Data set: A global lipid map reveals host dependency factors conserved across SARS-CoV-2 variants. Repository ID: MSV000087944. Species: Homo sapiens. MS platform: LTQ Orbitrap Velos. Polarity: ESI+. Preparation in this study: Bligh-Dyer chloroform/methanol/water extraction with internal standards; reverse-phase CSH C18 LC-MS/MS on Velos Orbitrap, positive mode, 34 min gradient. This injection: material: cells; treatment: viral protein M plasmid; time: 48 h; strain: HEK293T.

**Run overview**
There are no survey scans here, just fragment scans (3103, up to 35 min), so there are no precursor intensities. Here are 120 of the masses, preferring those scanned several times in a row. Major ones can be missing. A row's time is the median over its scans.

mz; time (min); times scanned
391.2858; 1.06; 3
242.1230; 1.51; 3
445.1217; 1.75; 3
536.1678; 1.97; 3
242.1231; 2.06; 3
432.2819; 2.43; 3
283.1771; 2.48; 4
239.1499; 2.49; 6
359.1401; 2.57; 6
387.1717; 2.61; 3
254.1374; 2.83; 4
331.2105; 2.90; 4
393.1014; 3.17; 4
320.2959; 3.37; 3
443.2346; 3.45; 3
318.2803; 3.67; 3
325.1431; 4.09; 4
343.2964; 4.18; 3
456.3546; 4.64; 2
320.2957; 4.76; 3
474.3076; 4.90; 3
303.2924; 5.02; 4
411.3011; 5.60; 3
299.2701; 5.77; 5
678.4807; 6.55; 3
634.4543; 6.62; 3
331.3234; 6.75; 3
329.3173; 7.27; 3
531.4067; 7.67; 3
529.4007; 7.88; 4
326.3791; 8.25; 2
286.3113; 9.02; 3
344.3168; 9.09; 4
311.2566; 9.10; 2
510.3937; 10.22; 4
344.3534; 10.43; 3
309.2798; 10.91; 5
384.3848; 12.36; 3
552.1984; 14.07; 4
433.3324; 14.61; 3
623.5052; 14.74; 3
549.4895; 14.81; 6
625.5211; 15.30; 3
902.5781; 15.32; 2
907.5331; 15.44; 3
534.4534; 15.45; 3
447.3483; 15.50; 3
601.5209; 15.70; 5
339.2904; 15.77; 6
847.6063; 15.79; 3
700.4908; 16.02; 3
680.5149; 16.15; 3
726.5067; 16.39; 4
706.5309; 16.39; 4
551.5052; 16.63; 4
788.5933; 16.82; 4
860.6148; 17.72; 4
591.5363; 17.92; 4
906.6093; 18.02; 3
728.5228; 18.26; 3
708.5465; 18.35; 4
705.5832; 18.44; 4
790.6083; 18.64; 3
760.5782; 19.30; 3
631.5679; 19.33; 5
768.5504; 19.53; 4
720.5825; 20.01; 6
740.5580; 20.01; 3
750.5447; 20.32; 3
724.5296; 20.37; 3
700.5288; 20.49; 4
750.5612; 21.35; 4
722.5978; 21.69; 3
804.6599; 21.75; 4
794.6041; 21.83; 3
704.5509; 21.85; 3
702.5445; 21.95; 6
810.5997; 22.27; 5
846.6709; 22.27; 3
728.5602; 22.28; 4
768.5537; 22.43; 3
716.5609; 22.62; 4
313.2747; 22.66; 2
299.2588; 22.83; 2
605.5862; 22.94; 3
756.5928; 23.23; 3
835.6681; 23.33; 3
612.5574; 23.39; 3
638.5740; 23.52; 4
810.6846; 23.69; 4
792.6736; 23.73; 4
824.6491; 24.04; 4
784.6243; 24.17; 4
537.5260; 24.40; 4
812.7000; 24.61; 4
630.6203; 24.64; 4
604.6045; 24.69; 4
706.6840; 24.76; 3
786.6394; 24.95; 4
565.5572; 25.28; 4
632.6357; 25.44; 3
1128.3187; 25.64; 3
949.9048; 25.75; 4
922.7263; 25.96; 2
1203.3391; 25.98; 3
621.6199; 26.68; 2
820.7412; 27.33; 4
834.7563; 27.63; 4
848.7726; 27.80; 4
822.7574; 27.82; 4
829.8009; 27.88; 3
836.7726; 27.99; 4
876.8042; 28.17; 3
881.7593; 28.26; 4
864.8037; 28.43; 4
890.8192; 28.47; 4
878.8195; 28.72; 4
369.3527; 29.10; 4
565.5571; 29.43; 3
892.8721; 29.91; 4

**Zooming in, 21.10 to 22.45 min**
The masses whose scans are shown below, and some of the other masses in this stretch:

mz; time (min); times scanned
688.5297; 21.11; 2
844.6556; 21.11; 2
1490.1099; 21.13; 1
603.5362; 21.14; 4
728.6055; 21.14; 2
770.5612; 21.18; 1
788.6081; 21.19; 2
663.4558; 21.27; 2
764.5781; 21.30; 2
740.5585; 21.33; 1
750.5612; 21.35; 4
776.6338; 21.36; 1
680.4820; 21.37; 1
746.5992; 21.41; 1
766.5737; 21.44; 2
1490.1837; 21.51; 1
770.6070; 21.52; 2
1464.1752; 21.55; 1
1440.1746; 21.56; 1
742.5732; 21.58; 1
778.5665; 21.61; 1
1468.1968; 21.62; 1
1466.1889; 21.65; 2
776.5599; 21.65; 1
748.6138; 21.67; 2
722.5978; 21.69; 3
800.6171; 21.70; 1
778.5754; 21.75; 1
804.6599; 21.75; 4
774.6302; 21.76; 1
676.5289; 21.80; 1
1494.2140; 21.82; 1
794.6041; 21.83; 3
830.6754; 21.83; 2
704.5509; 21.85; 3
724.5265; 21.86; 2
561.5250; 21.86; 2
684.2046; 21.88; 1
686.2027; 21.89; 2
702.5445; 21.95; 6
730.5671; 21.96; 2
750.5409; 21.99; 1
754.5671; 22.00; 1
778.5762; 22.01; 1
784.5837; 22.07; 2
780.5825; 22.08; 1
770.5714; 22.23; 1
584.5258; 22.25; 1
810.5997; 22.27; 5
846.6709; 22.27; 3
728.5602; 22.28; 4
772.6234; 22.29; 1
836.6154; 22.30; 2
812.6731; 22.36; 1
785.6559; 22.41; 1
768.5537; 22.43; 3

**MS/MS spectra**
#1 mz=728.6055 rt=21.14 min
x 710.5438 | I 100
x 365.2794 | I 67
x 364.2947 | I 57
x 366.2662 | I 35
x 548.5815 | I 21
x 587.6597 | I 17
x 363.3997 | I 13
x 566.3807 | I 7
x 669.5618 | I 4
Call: Best ion formula, uncertain: C42H82NO8+.

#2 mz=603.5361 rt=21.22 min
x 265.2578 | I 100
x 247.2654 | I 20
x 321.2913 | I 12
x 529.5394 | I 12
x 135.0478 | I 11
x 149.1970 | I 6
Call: Best ion formula, uncertain: C39H71O4+. Much of the strong signal is not assigned to this ion.

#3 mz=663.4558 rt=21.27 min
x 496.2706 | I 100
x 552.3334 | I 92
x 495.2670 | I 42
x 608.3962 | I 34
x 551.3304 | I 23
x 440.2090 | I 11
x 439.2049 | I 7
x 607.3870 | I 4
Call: Likely Tris(2,4-di-tert-butylphenyl)phosphate, CC(C)(C)c1ccc(OP(=O)(Oc2ccc(C(C)(C)C)cc2C(C)(C)C)Oc2ccc(C(C)(C)C)cc2C(C)(C)C)c(C(C)(C)C)c1 (C42H63O4P, [M+H]+).

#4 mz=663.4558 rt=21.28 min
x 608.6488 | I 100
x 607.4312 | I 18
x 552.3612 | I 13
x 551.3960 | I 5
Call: Ion formula C42H64O4P+; adduct and structure open. This scan alone may not settle the call. Much of the strong signal is not assigned to this ion.

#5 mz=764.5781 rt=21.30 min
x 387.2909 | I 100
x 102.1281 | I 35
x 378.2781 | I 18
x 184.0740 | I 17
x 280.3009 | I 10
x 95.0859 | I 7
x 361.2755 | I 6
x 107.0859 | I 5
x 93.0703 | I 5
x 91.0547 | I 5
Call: Fragments with one fitting formula: 107.0859 C8H11+, 102.1281 C6H16N+, 95.0859 C7H11+. No confident formula. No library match.

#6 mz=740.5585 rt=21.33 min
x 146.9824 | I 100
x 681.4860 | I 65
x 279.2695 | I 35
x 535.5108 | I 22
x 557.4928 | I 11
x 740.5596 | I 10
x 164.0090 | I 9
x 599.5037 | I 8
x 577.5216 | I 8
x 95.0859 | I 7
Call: Likely formula C40H80NO7P ([M+Na]+, ion C40H80NNaO7P+).
Assigned peaks: m/z 95.0859 C7H11+; m/z 146.9824 C2H5NaO4P+; m/z 164.0090 C2H8NNaO4P+; m/z 279.2695 C19H35O+; m/z 535.5108 C35H67O3+; m/z 557.4928 C35H66NaO3+; m/z 577.5216 C37H69O4+; m/z 681.4860 C37H71NaO7P+; m/z 740.5596 C40H80NNaO7P+ (precursor)

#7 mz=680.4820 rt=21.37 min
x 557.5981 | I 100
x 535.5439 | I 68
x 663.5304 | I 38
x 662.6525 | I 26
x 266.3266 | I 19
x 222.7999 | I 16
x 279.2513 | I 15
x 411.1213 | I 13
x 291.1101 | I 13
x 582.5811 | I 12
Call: Best ion formula, uncertain: C42H67NO4P+. Another ion of the same compound would help confirm this. Much of the strong signal is not assigned to this ion.

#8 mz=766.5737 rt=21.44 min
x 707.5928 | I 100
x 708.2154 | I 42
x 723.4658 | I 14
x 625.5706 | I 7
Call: Best ion formula, uncertain: C44H81NO7P+. This scan alone may not settle the call. Much of the strong signal is not assigned to this ion.

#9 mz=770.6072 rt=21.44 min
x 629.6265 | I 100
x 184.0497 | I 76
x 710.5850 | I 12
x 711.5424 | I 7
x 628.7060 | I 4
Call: Likely the lipid PC O-36:3 (C44H84NO7P, [M+H]+).
Assigned peaks: m/z 629.6265 C43H81O2+; m/z 710.5850 C42H81NO5P+

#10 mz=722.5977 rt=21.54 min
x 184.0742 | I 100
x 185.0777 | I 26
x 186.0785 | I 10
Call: Tentative formulas, best first: C45H82NNaO2P+, score 0.19. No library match.

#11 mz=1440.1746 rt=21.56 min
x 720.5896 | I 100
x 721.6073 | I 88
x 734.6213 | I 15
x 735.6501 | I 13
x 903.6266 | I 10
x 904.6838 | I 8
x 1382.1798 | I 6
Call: Best ion formula, uncertain: C80H165N2O14P2+. Another ion of the same compound would help confirm this. Much of the strong signal is not assigned to this ion.

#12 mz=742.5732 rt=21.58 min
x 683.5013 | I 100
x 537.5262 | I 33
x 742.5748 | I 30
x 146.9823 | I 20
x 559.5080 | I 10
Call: Likely formula C40H82NO7P ([M+Na]+, ion C40H82NNaO7P+).
Assigned peaks: m/z 146.9823 C2H5NaO4P+; m/z 537.5262 C35H69O3+; m/z 559.5080 C35H68NaO3+; m/z 683.5013 C37H73NaO7P+; m/z 742.5748 C40H82NNaO7P+ (precursor)

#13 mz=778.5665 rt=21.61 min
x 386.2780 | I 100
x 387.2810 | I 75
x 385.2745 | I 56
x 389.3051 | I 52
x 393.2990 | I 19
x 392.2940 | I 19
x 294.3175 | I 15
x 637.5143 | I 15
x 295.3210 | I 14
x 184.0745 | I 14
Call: No confident formula. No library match.

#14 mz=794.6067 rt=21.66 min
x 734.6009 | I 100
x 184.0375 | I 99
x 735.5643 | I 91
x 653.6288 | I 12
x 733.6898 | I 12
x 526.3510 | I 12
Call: Best ion formula, uncertain: C46H85NO7P+. Likely class: Glycerophospholipids. This scan alone may not settle the call.
Assigned peaks: m/z 184.0375 C4H11NO5P+; m/z 734.6009 C45H83O5P+•

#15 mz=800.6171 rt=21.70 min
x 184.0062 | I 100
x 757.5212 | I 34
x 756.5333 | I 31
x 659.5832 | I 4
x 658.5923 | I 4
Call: Best ion formula, uncertain: C45H87NO8P+. This scan alone may not settle the call.

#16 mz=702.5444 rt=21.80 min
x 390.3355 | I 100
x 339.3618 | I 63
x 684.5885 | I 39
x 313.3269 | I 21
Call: Best ion formula, uncertain: C39H77NO7P+. This scan alone may not settle the call.

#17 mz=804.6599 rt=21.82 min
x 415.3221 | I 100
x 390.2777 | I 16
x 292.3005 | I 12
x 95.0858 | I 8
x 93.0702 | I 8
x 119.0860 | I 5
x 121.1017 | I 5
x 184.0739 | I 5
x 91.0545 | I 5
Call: Fragments with one fitting formula: 121.1017 C9H13+, 119.0860 C9H11+, 95.0858 C7H11+, 93.0702 C7H9+. No confident formula. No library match.

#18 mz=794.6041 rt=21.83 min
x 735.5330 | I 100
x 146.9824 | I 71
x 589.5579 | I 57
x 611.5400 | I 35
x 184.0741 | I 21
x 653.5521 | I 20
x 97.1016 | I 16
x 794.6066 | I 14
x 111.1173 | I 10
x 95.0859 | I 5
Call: Tentatively the lipid PC O-36:2 (C44H86NO7P, [M+Na]+).
Assigned peaks: m/z 95.0859 C7H11+; m/z 97.1016 C7H13+; m/z 111.1173 C8H15+; m/z 146.9824 C2H5NaO4P+; m/z 589.5579 C39H73O3+; m/z 735.5330 C41H77NaO7P+; m/z 794.6066 C44H86NNaO7P+ (precursor)

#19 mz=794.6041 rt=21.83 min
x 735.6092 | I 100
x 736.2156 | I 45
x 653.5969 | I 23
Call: Ion formula C44H86NNaO7P+; adduct and structure open. This scan alone may not settle the call.

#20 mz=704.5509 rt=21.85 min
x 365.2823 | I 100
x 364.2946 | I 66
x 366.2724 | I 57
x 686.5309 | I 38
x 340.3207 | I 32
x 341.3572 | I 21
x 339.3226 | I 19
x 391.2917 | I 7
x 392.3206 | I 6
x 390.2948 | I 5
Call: Best ion formula, uncertain: C39H77NO7P+. The selected precursor is its M+2 isotope peak.

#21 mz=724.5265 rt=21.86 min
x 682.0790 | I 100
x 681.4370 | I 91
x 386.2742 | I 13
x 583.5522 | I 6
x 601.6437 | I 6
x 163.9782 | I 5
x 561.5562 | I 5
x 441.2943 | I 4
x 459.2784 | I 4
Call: Ion formula C39H76NNaO7P+; adduct and structure open. This scan alone may not settle the call. Much of the strong signal is not assigned to this ion.

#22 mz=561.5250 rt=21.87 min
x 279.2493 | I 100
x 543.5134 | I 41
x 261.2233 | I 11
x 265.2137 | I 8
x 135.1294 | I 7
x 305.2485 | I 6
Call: Best ion formula, uncertain: C37H69O3+. This scan alone may not settle the call. Much of the strong signal is not assigned to this ion.

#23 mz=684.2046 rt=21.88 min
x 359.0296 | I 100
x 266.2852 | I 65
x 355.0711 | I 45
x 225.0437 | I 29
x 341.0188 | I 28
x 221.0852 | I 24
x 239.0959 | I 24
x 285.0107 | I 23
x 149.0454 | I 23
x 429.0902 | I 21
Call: Likely siloxane background ion.

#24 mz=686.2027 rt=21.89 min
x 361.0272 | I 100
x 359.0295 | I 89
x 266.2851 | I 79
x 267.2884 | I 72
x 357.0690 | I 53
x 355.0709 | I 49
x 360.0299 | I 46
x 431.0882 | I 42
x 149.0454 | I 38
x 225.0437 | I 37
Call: Likely siloxane background ion.

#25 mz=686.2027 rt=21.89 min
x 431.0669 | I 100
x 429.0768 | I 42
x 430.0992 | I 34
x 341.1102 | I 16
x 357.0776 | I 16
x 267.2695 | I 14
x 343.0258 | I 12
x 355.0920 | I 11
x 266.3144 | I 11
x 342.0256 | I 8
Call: Likely siloxane background ion. This scan alone may not settle the call.

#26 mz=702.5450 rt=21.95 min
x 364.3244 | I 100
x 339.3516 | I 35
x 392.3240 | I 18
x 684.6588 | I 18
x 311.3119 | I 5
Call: Best ion formula, uncertain: C39H77NO7P+. This scan alone may not settle the call.

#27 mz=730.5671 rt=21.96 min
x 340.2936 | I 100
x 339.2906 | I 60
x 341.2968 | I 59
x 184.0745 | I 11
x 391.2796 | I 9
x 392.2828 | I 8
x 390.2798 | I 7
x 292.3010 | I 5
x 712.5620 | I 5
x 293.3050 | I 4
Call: Best ion formula, uncertain: C41H79NO7P+. The selected precursor is its M+2 isotope peak.

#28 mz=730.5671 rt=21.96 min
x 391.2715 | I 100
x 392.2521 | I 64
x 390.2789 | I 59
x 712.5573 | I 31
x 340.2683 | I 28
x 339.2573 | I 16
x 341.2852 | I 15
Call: Neutral losses: H2O to 712.5573. Tentative formulas, best first: C41H80NO7S+, score 0.21. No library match.

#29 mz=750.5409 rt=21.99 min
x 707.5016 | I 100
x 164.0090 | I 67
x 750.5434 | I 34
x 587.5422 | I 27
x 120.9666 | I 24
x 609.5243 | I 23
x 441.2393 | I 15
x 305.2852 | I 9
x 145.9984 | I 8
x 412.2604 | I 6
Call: Tentative formulas, best first: C41H78NNaO7P+, score 0.09. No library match.

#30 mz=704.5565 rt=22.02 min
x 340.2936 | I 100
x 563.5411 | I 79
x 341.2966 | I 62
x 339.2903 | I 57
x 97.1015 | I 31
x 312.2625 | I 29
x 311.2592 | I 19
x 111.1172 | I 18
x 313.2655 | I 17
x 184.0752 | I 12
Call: Fragments with one fitting formula: 111.1172 C8H15+, 97.1015 C7H13+. No confident formula. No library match.

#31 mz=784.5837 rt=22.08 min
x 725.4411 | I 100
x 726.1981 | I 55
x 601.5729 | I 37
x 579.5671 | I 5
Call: Best ion formula, uncertain: C42H84NNaO8P+. This scan alone may not settle the call. Much of the strong signal is not assigned to this ion.

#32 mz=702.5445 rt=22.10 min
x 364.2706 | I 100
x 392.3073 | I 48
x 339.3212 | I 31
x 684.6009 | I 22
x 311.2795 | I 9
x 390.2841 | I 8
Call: Ion formula C39H77NO7P+; adduct and structure open. This scan alone may not settle the call.

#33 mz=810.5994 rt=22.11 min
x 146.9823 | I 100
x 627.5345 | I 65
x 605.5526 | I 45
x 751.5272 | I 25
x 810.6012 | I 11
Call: Ion formula C44H86NNaO8P+; adduct and structure open. This scan alone may not settle the call.
Assigned peaks: m/z 146.9823 C2H5NaO4P+; m/z 605.5526 C39H73O4+; m/z 627.5345 C39H72NaO4+; m/z 751.5272 C41H77NaO8P+; m/z 810.6012 C44H86NNaO8P+ (precursor)

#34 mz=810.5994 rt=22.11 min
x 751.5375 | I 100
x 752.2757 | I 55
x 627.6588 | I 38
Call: Ion formula C44H86NNaO8P+; adduct and structure open. This scan alone may not settle the call. Much of the strong signal is not assigned to this ion.

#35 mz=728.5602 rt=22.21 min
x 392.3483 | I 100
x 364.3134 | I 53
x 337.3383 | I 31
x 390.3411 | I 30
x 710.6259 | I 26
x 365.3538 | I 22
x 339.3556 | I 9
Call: Best ion formula, uncertain: C41H79NO7P+. This scan alone may not settle the call. Much of the strong signal is not assigned to this ion.

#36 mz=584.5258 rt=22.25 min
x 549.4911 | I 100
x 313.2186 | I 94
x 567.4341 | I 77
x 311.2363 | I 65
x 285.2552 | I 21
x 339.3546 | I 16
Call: Best ion formula, uncertain: C35H70NO5+.

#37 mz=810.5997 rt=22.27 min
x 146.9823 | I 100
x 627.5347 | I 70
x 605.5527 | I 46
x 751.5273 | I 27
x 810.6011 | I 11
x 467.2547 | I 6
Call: Ion formula C44H86NNaO8P+; adduct and structure open. This scan alone may not settle the call.
Assigned peaks: m/z 146.9823 C2H5NaO4P+; m/z 467.2547 C23H41NaO6P+; m/z 605.5527 C39H73O4+; m/z 627.5347 C39H72NaO4+; m/z 751.5273 C41H77NaO8P+; m/z 810.6011 C44H86NNaO8P+ (precursor)

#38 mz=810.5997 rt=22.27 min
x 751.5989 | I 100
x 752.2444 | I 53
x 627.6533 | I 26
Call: Likely the lipid PC 36:1 (C44H86NO8P, [M+Na]+). This scan alone may not settle the call.
Assigned peaks: m/z 751.5989 C43H85NaO6P+

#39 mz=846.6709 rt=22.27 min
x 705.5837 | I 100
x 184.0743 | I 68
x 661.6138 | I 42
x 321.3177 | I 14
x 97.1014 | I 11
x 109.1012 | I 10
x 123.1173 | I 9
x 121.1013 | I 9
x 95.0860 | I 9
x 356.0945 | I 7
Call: Fragments with one fitting formula: 123.1173 C9H15+, 121.1013 C9H13+, 109.1012 C8H13+, 97.1014 C7H13+, 95.0860 C7H11+. No confident formula. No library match.

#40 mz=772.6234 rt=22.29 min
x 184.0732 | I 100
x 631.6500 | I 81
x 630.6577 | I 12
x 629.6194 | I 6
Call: Likely the lipid PC O-36:2 (C44H86NO7P, [M+H]+).
Assigned peaks: m/z 184.0732 C5H15NO4P+; m/z 630.6577 C43H84NO+

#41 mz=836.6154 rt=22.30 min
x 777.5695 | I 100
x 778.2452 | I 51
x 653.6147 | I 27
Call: Best ion formula, uncertain: C46H88NNaO8P+. This scan alone may not settle the call.

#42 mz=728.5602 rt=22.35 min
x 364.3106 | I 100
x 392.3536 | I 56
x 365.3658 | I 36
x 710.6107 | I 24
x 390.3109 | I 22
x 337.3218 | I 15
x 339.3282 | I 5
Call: Tentatively the lipid PE 36:1 (C41H80NO8P, [M+H-H2O]+).
Assigned peaks: m/z 392.3536 C25H46NO2+

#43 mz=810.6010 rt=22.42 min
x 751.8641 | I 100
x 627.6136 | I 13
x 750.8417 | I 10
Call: Best ion formula, uncertain: C44H86NNaO8P+. This scan alone may not settle the call. Much of the strong signal is not assigned to this ion.

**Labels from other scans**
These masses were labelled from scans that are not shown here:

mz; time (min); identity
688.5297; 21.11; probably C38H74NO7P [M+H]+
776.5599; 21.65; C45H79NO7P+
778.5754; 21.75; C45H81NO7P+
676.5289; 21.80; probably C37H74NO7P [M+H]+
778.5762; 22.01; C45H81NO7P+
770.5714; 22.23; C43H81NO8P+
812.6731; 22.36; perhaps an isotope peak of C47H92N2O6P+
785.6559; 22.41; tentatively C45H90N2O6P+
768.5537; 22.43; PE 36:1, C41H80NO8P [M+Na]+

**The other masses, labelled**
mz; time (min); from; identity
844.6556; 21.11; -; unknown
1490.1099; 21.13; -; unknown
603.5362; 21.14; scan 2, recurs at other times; tentatively C39H71O4+ (the spectrum may be mixed) (perhaps background, or a peak's tail)
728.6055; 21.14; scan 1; tentatively C42H82NO8+
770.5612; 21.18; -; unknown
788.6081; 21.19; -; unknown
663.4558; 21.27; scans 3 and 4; likely Tris(2,4-di-tert-butylphenyl)phosphate, C42H63O4P [M+H]+, usually a lab contaminant
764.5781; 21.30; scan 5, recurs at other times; unknown (perhaps background, or a peak's tail)
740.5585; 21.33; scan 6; probably C40H80NO7P [M+Na]+
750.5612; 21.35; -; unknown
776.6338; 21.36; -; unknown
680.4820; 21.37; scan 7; tentatively C42H67NO4P+ (the spectrum may be mixed)
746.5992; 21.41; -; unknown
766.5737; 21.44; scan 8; tentatively C44H81NO7P+ (the spectrum may be mixed)
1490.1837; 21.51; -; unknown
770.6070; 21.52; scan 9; likely PC O-36:3, C44H84NO7P [M+H]+
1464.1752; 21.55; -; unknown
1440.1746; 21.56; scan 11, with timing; probably [2M+H]+ of the molecule that gives 742.5732 (C40H82NO7P)
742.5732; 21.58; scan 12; probably C40H82NO7P [M+Na]+
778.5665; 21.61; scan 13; unknown
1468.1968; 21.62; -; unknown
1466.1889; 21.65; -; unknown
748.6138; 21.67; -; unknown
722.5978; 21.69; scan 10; unknown
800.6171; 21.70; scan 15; tentatively C45H87NO8P+
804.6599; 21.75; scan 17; unknown
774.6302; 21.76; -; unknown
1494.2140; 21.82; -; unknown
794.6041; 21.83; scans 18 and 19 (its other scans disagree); tentatively PC O-36:2, C44H86NO7P [M+Na]+
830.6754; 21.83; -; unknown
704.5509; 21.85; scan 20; perhaps an isotope peak of C39H77NO7P+
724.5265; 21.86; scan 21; probably C39H76NNaO7P+ (the spectrum may be mixed)
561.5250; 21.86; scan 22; tentatively C37H69O3+ (the spectrum may be mixed)
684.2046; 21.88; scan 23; probably a siloxane background ion
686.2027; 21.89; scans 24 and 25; probably a siloxane background ion
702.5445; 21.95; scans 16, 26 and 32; tentatively C39H77NO7P+
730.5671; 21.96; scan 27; perhaps an isotope peak of C41H79NO7P+
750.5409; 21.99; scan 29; unknown
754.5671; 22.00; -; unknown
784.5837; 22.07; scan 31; tentatively C42H84NNaO8P+ (the spectrum may be mixed)
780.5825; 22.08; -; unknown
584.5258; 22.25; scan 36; tentatively C35H70NO5+
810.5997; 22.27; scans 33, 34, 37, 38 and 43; likely PC 36:1, C44H86NO8P [M+Na]+
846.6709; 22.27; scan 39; unknown
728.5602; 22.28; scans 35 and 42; tentatively PE 36:1, C41H80NO8P [M+H-H2O]+
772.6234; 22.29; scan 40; likely PC O-36:2, C44H86NO7P [M+H]+
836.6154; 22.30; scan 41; tentatively C46H88NNaO8P+

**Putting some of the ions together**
- At 21.58 min, 2 masses probably come from one molecule, C40H82NO7P: 742.5732 [M+Na]+ and 1440.1746 [2M+H]+.